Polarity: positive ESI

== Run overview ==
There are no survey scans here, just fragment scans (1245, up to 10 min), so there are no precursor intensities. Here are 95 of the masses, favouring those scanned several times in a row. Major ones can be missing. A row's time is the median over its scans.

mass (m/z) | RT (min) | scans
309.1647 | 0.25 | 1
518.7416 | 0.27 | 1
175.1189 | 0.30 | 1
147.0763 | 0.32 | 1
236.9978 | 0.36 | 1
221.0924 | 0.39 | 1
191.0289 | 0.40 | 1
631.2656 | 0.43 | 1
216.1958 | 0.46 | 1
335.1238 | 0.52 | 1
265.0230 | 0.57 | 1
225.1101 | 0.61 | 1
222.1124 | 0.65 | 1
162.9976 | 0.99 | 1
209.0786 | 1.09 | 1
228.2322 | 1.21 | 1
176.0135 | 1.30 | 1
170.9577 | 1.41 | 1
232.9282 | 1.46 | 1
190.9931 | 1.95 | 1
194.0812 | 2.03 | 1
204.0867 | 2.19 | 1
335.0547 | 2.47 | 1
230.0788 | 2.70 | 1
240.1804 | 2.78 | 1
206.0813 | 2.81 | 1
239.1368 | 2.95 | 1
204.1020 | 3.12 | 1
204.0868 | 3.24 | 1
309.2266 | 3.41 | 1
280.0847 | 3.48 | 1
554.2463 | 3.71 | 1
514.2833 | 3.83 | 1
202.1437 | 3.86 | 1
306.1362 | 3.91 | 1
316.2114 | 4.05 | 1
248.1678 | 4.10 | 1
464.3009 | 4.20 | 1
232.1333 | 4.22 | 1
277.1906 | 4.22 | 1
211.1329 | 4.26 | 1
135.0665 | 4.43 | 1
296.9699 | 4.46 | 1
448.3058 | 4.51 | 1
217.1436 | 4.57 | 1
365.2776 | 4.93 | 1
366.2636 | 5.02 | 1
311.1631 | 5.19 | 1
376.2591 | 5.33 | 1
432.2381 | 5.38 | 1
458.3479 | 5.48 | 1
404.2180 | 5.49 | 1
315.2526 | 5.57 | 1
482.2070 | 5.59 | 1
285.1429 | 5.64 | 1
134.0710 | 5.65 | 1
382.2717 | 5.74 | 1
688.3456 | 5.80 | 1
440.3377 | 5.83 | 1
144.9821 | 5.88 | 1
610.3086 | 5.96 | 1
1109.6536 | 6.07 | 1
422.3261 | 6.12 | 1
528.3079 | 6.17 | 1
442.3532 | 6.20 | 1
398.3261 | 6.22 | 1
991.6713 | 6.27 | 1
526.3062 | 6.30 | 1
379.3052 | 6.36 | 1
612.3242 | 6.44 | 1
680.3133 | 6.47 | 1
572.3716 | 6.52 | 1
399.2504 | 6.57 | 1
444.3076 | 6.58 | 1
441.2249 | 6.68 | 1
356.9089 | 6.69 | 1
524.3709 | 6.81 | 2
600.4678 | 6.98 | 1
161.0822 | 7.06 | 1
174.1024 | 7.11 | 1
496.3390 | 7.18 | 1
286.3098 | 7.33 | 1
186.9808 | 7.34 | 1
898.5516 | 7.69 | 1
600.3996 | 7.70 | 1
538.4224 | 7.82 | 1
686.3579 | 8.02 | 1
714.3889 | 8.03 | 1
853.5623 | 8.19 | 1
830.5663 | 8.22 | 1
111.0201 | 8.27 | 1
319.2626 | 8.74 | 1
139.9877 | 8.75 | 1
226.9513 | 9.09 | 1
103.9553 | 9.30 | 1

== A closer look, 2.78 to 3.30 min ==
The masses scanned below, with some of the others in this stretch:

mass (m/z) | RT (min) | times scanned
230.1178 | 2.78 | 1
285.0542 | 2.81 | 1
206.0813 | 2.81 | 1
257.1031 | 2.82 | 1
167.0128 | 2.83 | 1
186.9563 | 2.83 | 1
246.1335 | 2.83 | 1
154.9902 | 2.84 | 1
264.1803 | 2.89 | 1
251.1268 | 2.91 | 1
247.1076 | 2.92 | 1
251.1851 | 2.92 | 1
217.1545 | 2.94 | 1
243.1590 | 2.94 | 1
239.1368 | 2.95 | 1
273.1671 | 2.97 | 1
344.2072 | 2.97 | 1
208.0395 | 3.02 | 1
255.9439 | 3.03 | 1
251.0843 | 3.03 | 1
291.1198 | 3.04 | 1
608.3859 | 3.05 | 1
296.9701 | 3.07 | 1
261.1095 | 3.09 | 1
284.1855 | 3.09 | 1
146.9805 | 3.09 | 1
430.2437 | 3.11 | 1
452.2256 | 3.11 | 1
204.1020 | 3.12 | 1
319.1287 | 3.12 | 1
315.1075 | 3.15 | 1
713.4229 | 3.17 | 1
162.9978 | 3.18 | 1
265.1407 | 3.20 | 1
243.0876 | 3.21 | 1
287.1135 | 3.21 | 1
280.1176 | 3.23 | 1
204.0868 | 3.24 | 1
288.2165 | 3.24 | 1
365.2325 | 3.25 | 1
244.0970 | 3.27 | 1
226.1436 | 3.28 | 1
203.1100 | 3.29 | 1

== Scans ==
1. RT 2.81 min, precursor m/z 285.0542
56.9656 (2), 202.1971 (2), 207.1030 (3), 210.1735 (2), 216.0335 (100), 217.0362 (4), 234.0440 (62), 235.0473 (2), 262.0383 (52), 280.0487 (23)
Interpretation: Probably not a sample metabolite as such: calcium adduct ion, CaC13H13N2O3+. (p = 0.75)

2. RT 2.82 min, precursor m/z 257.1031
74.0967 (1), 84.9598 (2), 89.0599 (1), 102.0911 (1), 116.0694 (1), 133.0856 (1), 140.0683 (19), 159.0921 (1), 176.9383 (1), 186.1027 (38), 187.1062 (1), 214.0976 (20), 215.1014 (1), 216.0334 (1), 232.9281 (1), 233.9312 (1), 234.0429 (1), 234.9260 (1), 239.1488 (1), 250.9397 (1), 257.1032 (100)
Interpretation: [M+H]+ of C13H12N4O2, probably Lumiflavin, Cc1cc2nc3c(O)nc(=O)nc-3n(C)c2cc1C. (p = 0.81).
Possible structures for C13H12N4O2 [M+H]+ (probability):
- Lumiflavin, Cc1cc2nc3c(O)nc(=O)nc-3n(C)c2cc1C (0.81)
- other (0.19)
Assigned peaks:
- 140.0683 = C5H8N4O+•
- 186.1027 = C11H12N3+ (C2HNO2 lost)
- 214.0976 = C12H12N3O+ (HNCO lost)
- 257.1032 = C13H13N4O2+ precursor

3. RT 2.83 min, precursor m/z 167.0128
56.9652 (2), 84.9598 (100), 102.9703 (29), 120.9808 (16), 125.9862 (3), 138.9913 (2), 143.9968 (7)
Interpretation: Likely inorganic or metal-containing ion. (p = 0.80)

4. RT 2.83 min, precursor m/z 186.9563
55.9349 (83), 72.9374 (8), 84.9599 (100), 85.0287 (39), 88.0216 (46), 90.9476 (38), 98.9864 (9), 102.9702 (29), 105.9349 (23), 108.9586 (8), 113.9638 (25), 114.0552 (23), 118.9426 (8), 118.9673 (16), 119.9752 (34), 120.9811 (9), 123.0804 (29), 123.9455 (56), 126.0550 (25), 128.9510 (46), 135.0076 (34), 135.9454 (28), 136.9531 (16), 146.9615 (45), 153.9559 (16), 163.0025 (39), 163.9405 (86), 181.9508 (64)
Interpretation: Likely inorganic or metal-containing ion. (p = 0.80)

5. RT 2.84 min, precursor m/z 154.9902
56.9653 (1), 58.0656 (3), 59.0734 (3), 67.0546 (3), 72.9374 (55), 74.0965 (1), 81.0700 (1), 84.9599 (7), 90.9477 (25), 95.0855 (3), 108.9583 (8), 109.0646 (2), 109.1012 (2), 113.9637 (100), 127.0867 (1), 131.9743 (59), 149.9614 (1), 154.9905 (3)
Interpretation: Likely inorganic or metal-containing ion. (p = 0.80)

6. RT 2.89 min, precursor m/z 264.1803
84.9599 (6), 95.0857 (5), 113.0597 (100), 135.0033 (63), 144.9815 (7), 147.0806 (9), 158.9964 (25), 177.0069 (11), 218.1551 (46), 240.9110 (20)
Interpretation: Likely formula C12H22O5 ([M+NH4]+, ion C12H26NO5+). Much of the strong signal is not assigned to this ion.

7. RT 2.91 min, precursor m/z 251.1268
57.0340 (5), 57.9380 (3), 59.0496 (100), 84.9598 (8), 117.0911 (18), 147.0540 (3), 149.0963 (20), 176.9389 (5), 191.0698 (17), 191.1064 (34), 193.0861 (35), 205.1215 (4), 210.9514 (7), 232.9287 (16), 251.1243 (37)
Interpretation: Best ion formula, uncertain: C12H20NaO4+. (p = 0.73).
Assigned peaks:
- 57.0340 = C3H5O+ (C9H15NaO3 lost)
- 59.0496 = C3H7O+ (C9H13NaO3 lost)
- 117.0911 = C6H13O2+ (C6H7NaO2 lost)
- 149.0963 = C10H13O+
- 191.1064 = C12H15O2+
- 251.1243 = C12H20NaO4+ precursor

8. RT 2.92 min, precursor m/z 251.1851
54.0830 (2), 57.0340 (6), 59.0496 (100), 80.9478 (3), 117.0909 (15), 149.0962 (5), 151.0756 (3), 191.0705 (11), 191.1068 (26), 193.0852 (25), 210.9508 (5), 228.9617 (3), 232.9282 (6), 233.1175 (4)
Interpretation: [M+H]+ of C12H26O5; best candidate, uncertain: Tetrapropylene glycol, CC(O)COC(C)COC(C)COC(C)CO. (p = 0.61). Class: Organooxygen compounds.
Possible structures for C12H26O5 [M+H]+ (probability):
- Tetrapropylene glycol, CC(O)COC(C)COC(C)COC(C)CO (0.61)
- CC(O)COC(C)COCC(C)OCC(C)O (0.05)
- 3-[3-[3-(3-hydroxypropoxy)propoxy]propoxy]propan-1-ol, OCCCOCCCOCCCOCCCO (0.04)
- 1-[2-[2-(2-hydroxypropoxy)propoxy]propoxy]propan-2-ol, CC(O)COCC(C)OCC(C)OCC(C)O (0.03)
- CC(O)COCC(C)OC(C)COCC(C)O (0.03)
- other (0.24)
Assigned peaks:
- 57.0340 = C3H5O+
- 59.0496 = C3H7O+ (C9H20O4 lost)
- 117.0909 = C6H13O2+ (C6H14O3 lost)
- 149.0962 = C10H13O+

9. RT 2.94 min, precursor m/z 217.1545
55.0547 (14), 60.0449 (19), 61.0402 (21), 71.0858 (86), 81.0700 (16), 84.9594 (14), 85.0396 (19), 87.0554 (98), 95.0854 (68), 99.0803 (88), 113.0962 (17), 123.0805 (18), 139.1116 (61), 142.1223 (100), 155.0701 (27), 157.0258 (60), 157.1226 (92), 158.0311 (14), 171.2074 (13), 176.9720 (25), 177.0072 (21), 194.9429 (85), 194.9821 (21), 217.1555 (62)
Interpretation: Likely formula C10H20N2O3 ([M+H]+, ion C10H21N2O3+). (p = 0.87).
Assigned peaks:
- 55.0547 = C4H7+ (C6H14N2O3 lost)
- 60.0449 = C2H6NO+ (C8H15NO2 lost)
- 71.0858 = C5H11+ (C5H10N2O3 lost)
- 81.0700 = C6H9+ (C4H12N2O3 lost)
- 85.0396 = C3H5N2O+ (C7H16O2 lost)
- 87.0554 = C3H7N2O+ (C7H14O2 lost)
- 95.0854 = C7H11+ (C3H10N2O3 lost)
- 99.0803 = C6H11O+ (C4H10N2O2 lost)
- 113.0962 = C7H13O+ (C3H8N2O2 lost)
- 123.0805 = C8H11O+
- 139.1116 = C9H15O+ (CH6N2O2 lost)
- 142.1223 = C8H16NO+ (C2H5NO2 lost)
- 157.1226 = C9H17O2+ (CH4N2O lost)
- 217.1555 = C10H21N2O3+ precursor

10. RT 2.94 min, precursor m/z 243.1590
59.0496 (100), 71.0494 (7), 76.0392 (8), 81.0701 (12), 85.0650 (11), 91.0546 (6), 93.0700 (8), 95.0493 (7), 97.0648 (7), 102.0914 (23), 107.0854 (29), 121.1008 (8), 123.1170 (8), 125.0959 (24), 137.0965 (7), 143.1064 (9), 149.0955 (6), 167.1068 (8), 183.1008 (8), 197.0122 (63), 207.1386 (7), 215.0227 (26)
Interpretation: Best ion formula, uncertain: C13H23O4+. (p = 0.78).
Assigned peaks:
- 59.0496 = C3H7O+ (C10H16O3 lost)
- 71.0494 = C4H7O+ (C9H16O3 lost)
- 81.0701 = C6H9+ (C7H14O4 lost)
- 85.0650 = C5H9O+ (C8H14O3 lost)
- 91.0546 = C7H7+
- 93.0700 = C7H9+ (C6H14O4 lost)
- 95.0493 = C6H7O+ (C7H16O3 lost)
- 97.0648 = C6H9O+ (C7H14O3 lost)
- 107.0854 = C8H11+ (C5H12O4 lost)
- 121.1008 = C9H13+ (C4H10O4 lost)
- 123.1170 = C9H15+ (C4H8O4 lost)
- 125.0959 = C8H13O+ (C5H10O3 lost)
- 137.0965 = C9H13O+ (C4H10O3 lost)
- 143.1064 = C8H15O2+ (C5H8O2 lost)
- 149.0955 = C10H13O+
- 167.1068 = C10H15O2+ (C3H8O2 lost)
- 183.1008 = C10H15O3+ (C3H8O lost)
- 207.1386 = C13H19O2+ (2 H2O lost)

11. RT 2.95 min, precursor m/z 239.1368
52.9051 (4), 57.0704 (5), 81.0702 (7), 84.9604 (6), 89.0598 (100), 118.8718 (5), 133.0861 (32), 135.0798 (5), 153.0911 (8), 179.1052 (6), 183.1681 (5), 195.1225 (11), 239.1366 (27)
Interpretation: Elutes with scan 9, and the two masses fit one molecule, C10H20N2O3, as [M+H]+ there and [M+Na]+ here. So this ion is probably C10H20N2NaO3+.
Assigned peaks:
- 57.0704 = C4H9+ (C6H11N2NaO3 lost)
- 81.0702 = C6H9+ (C4H11N2NaO3 lost)
- 89.0598 = C4H9O2+ (C6H11N2NaO lost)
- 133.0861 = C6H13O3+ (C4H7N2Na lost)
- 135.0798 = C9H11O+
- 153.0911 = C9H13O2+
- 179.1052 = C9H16NaO2+ (CH4N2O lost)
- 239.1366 = C10H20N2NaO3+ precursor

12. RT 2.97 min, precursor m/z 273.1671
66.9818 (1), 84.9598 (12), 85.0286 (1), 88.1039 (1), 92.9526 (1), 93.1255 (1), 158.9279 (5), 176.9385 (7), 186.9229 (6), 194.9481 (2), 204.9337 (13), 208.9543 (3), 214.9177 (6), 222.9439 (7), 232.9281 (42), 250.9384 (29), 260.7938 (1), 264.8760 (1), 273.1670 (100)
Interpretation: Elutes with scan 8, and the two masses fit one molecule, C12H26O5, as [M+H]+ there and [M+Na]+ here. That would make the ion C12H26NaO5+.

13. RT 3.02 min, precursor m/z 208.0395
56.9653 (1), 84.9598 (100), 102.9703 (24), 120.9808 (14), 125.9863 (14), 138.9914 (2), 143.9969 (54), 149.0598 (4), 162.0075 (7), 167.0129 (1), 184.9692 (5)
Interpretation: Probably not a sample metabolite as such: calcium adduct ion, CaC7H10N3O2+. (p = 0.80)

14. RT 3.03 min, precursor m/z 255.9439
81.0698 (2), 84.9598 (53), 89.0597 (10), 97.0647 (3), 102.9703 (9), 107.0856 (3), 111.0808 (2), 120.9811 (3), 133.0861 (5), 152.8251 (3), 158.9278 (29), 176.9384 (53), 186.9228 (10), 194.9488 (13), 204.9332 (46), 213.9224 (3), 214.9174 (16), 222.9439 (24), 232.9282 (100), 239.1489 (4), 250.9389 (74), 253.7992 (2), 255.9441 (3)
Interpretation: Likely inorganic or metal-containing ion. (p = 0.80)

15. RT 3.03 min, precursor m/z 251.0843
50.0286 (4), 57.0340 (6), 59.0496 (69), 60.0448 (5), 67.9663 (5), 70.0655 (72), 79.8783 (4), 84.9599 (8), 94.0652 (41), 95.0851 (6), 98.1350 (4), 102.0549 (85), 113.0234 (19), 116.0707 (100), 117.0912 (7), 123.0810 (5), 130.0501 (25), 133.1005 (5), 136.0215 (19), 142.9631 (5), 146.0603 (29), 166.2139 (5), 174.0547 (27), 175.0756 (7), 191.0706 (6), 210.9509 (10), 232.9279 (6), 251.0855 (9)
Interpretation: [M+H]+ of C12H14N2O2S; best candidate, uncertain: 1-(phenylcarbamothioyl)pyrrolidine-2-carboxylic acid, O=C(O)C1CCCN1C(=S)Nc1ccccc1. (p = 0.52). Class: Carboxylic acids and derivatives.
Possible structures for C12H14N2O2S [M+H]+ (probability):
- 1-(phenylcarbamothioyl)pyrrolidine-2-carboxylic acid, O=C(O)C1CCCN1C(=S)Nc1ccccc1 (0.52)
- other (0.48)
Assigned peaks:
- 57.0340 = C3H5O+ (C9H10N2OS lost)
- 59.0496 = C3H7O+ (C9H8N2OS lost)
- 60.0448 = C2H6NO+ (C10H9NOS lost)
- 70.0655 = C4H8N+ (C8H7NO2S lost)
- 94.0652 = C6H8N+ (C6H7NO2S lost)
- 95.0851 = C7H11+ (C5H4N2O2S lost)
- 102.0549 = C4H8NO2+ (C8H7NS lost)
- 116.0707 = C5H10NO2+ (C7H5NS lost)
- 123.0810 = C8H11O+ (C4H4N2OS lost)
- 133.1005 = C10H13+ (C2H2N2O2S lost)
- 136.0215 = C7H6NS+ (C5H9NO2 lost)
- 146.0603 = C9H8NO+ (C3H7NOS lost)
- 174.0547 = C10H8NO2+ (C2H7NS lost)
- 175.0756 = C11H11O2+ (CH4N2S lost)
- 251.0855 = C12H15N2O2S+ precursor

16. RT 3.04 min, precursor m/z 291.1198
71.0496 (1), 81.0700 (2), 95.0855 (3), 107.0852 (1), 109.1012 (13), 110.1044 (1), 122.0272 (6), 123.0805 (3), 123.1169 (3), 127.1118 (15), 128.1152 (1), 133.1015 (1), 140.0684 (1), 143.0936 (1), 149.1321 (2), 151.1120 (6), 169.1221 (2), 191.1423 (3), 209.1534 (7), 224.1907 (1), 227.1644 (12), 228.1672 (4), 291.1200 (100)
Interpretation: Best ion formula, uncertain: C14H20NaO5+. This ion alone may not settle the call. (p = 0.70).
Assigned peaks:
- 71.0496 = C4H7O+
- 81.0700 = C6H9+
- 95.0855 = C7H11+ (C7H9NaO5 lost)
- 107.0852 = C8H11+ (C6H9NaO5 lost)
- 109.1012 = C8H13+ (C6H7NaO5 lost)
- 123.0805 = C8H11O+ (C6H9NaO4 lost)
- 123.1169 = C9H15+ (C5H5NaO5 lost)
- 127.1118 = C8H15O+ (C6H5NaO4 lost)
- 133.1015 = C10H13+ (C4H7NaO5 lost)
- 149.1321 = C11H17+ (C3H3NaO5 lost)
- 151.1120 = C10H15O+ (C4H5NaO4 lost)
- 169.1221 = C10H17O2+ (C4H3NaO3 lost)
- 291.1200 = C14H20NaO5+ precursor

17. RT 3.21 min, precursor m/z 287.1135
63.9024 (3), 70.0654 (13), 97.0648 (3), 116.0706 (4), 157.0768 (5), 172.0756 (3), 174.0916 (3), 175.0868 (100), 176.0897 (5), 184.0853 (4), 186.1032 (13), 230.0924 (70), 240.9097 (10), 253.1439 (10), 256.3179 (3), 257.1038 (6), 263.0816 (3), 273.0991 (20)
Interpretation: Likely formula C14H14N4O3 ([M+H]+, ion C14H15N4O3+). (p = 0.93). Class: Pteridines and derivatives.
Possible structures for C14H14N4O3 [M+H]+ (probability):
- 10-(methoxymethyl)-7,8-dimethylbenzo[g]pteridine-2,4-dione, COCn1c2nc(=O)[nH]c(=O)c-2nc2cc(C)c(C)cc21 (0.32)
- 10-(2-hydroxyethyl)-7,8-dimethylbenzo[g]pteridine-2,4-dione, Cc1cc2nc3c(=O)[nH]c(=O)nc-3n(CCO)c2cc1C (0.08)
- COCn1c(=O)nc(O)c2nc3cc(C)c(C)cc3nc21 (in silico) (0.04)
- Cc1cc2c(cc1C)[n+]([O-])c1c(=O)n(C)c(=O)nc-1n2C (0.03)
- other (0.53)
Assigned peaks:
- 70.0654 = C4H8N+
- 157.0768 = C10H9N2+ (C4H6N2O3 lost)
- 175.0868 = C10H11N2O+ (C4H4N2O2 lost)
- 186.1032 = C11H12N3+ (C3H3NO3 lost)
- 230.0924 = C12H12N3O2+ (C2H3NO lost)
- 257.1038 = C13H13N4O2+ (CH2O lost)
- 273.0991 = C13H13N4O3+ (CH2 lost)

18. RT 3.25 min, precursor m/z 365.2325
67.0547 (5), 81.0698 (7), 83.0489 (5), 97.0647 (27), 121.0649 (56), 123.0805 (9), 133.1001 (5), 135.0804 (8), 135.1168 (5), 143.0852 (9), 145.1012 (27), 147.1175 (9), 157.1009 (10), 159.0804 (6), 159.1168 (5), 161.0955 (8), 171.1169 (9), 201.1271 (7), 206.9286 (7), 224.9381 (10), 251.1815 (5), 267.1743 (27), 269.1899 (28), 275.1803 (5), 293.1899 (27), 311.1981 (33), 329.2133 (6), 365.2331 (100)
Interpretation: Likely formula C21H32O5 ([M+H]+, ion C21H33O5+). (p = 0.90).
Possible structures for C21H32O5 [M+H]+ (probability):
- 20alpha-Dihydrocortisol, CC12CCC(=O)C=C1CCC1C2C(O)CC2(C)C1CCC2(O)C(O)CO (0.46)
- CC12C(=CC(=O)CC1O)CCC1C2CCC2(C)C1CCC2(O)C(O)CO (0.08)
- other (0.46)
Assigned peaks:
- 67.0547 = C5H7+
- 81.0698 = C6H9+
- 83.0489 = C5H7O+
- 97.0647 = C6H9O+
- 121.0649 = C8H9O+
- 123.0805 = C8H11O+
- 135.0804 = C9H11O+
- 135.1168 = C10H15+
- 143.0852 = C11H11+
- 145.1012 = C11H13+
- 147.1175 = C11H15+
- 157.1009 = C12H13+
- 159.0804 = C11H11O+
- 159.1168 = C12H15+
- 161.0955 = C11H13O+
- 171.1169 = C13H15+ (C8H18O5 lost)
- 201.1271 = C14H17O+ (C7H16O4 lost)
- 267.1743 = C19H23O+
- 269.1899 = C19H25O+
- 275.1803 = C21H23+
- 293.1899 = C21H25O+
- 365.2331 = C21H33O5+ precursor

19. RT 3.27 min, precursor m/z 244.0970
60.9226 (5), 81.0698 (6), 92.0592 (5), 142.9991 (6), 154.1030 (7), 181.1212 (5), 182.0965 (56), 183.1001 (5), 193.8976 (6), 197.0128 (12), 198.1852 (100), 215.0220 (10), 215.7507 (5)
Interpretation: Ion formula C14H14NO3+; adduct and structure open. A better scan would help confirm this. Much of the strong signal is not assigned to this ion.

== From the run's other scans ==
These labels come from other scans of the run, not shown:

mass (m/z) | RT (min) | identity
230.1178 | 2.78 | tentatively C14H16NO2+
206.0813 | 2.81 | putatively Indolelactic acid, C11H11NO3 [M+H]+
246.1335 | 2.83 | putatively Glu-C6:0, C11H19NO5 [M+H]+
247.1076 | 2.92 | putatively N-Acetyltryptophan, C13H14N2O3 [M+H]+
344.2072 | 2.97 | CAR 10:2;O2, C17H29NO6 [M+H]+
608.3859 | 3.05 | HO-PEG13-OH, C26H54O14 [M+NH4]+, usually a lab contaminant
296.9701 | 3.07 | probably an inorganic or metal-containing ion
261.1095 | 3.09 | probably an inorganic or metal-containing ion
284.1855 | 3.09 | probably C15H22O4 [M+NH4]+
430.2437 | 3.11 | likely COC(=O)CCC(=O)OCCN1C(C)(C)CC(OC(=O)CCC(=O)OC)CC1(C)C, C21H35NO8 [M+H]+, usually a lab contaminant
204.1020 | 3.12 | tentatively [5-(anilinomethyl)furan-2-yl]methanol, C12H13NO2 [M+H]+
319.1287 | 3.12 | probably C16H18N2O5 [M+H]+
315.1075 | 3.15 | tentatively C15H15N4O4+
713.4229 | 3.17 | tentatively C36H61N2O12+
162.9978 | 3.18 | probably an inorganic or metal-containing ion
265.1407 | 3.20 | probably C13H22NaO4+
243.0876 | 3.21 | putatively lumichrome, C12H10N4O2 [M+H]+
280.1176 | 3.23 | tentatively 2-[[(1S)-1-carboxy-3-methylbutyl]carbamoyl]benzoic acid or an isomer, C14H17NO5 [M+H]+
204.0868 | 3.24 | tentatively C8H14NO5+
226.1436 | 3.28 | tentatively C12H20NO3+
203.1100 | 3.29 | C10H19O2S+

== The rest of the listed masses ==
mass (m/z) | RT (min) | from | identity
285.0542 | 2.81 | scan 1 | probably a calcium adduct ion
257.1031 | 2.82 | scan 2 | likely Lumiflavin, C13H12N4O2 [M+H]+
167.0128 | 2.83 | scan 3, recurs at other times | probably an inorganic or metal-containing ion (perhaps background, or a peak's tail)
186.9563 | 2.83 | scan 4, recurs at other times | probably an inorganic or metal-containing ion (perhaps background, or a peak's tail)
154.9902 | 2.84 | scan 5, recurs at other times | probably an inorganic or metal-containing ion (perhaps background, or a peak's tail)
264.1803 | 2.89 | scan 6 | probably C12H22O5 [M+NH4]+ (the spectrum may be mixed)
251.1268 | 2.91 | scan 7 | tentatively C12H20NaO4+
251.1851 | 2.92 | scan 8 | tentatively Tetrapropylene glycol, C12H26O5 [M+H]+, usually a lab contaminant
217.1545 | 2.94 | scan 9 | probably C10H20N2O3 [M+H]+
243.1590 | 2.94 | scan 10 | tentatively C13H23O4+
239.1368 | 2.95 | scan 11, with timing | probably [M+Na]+ of the molecule that gives 217.1545 (C10H20N2O3)
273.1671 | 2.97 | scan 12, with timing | probably [M+Na]+ of the molecule that gives 251.1851 (tentatively Tetrapropylene glycol), usually a lab contaminant
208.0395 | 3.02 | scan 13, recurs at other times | probably a calcium adduct ion (perhaps background, or a peak's tail)
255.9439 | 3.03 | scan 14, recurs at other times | probably an inorganic or metal-containing ion (perhaps background, or a peak's tail)
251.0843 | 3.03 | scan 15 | tentatively 1-(phenylcarbamothioyl)pyrrolidine-2-carboxylic acid, C12H14N2O2S [M+H]+
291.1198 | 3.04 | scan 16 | tentatively C14H20NaO5+
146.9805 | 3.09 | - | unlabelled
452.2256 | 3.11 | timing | probably [M+Na]+ of the molecule that gives 430.2437 (C21H35NO8), usually a lab contaminant
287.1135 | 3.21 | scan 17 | probably C14H14N4O3 [M+H]+
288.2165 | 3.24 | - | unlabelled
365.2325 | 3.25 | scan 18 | probably C21H32O5 [M+H]+
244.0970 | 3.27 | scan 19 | probably C14H14NO3+ (the spectrum may be mixed)

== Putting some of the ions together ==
- At 2.92 min, 2 masses probably come from one molecule, tentatively Tetrapropylene glycol (C12H26O5), usually a lab contaminant: 251.1851 [M+H]+ and 273.1671 [M+Na]+.
- At 2.94 min, 2 masses probably come from one molecule, C10H20N2O3: 217.1545 [M+H]+ and 239.1368 [M+Na]+.
- At 3.11 min, 2 masses probably come from one molecule, likely COC(=O)CCC(=O)OCCN1C(C)(C)CC(OC(=O)CCC(=O)OC)CC1(C)C (C21H35NO8), usually a lab contaminant: 430.2437 [M+H]+ and 452.2256 [M+Na]+.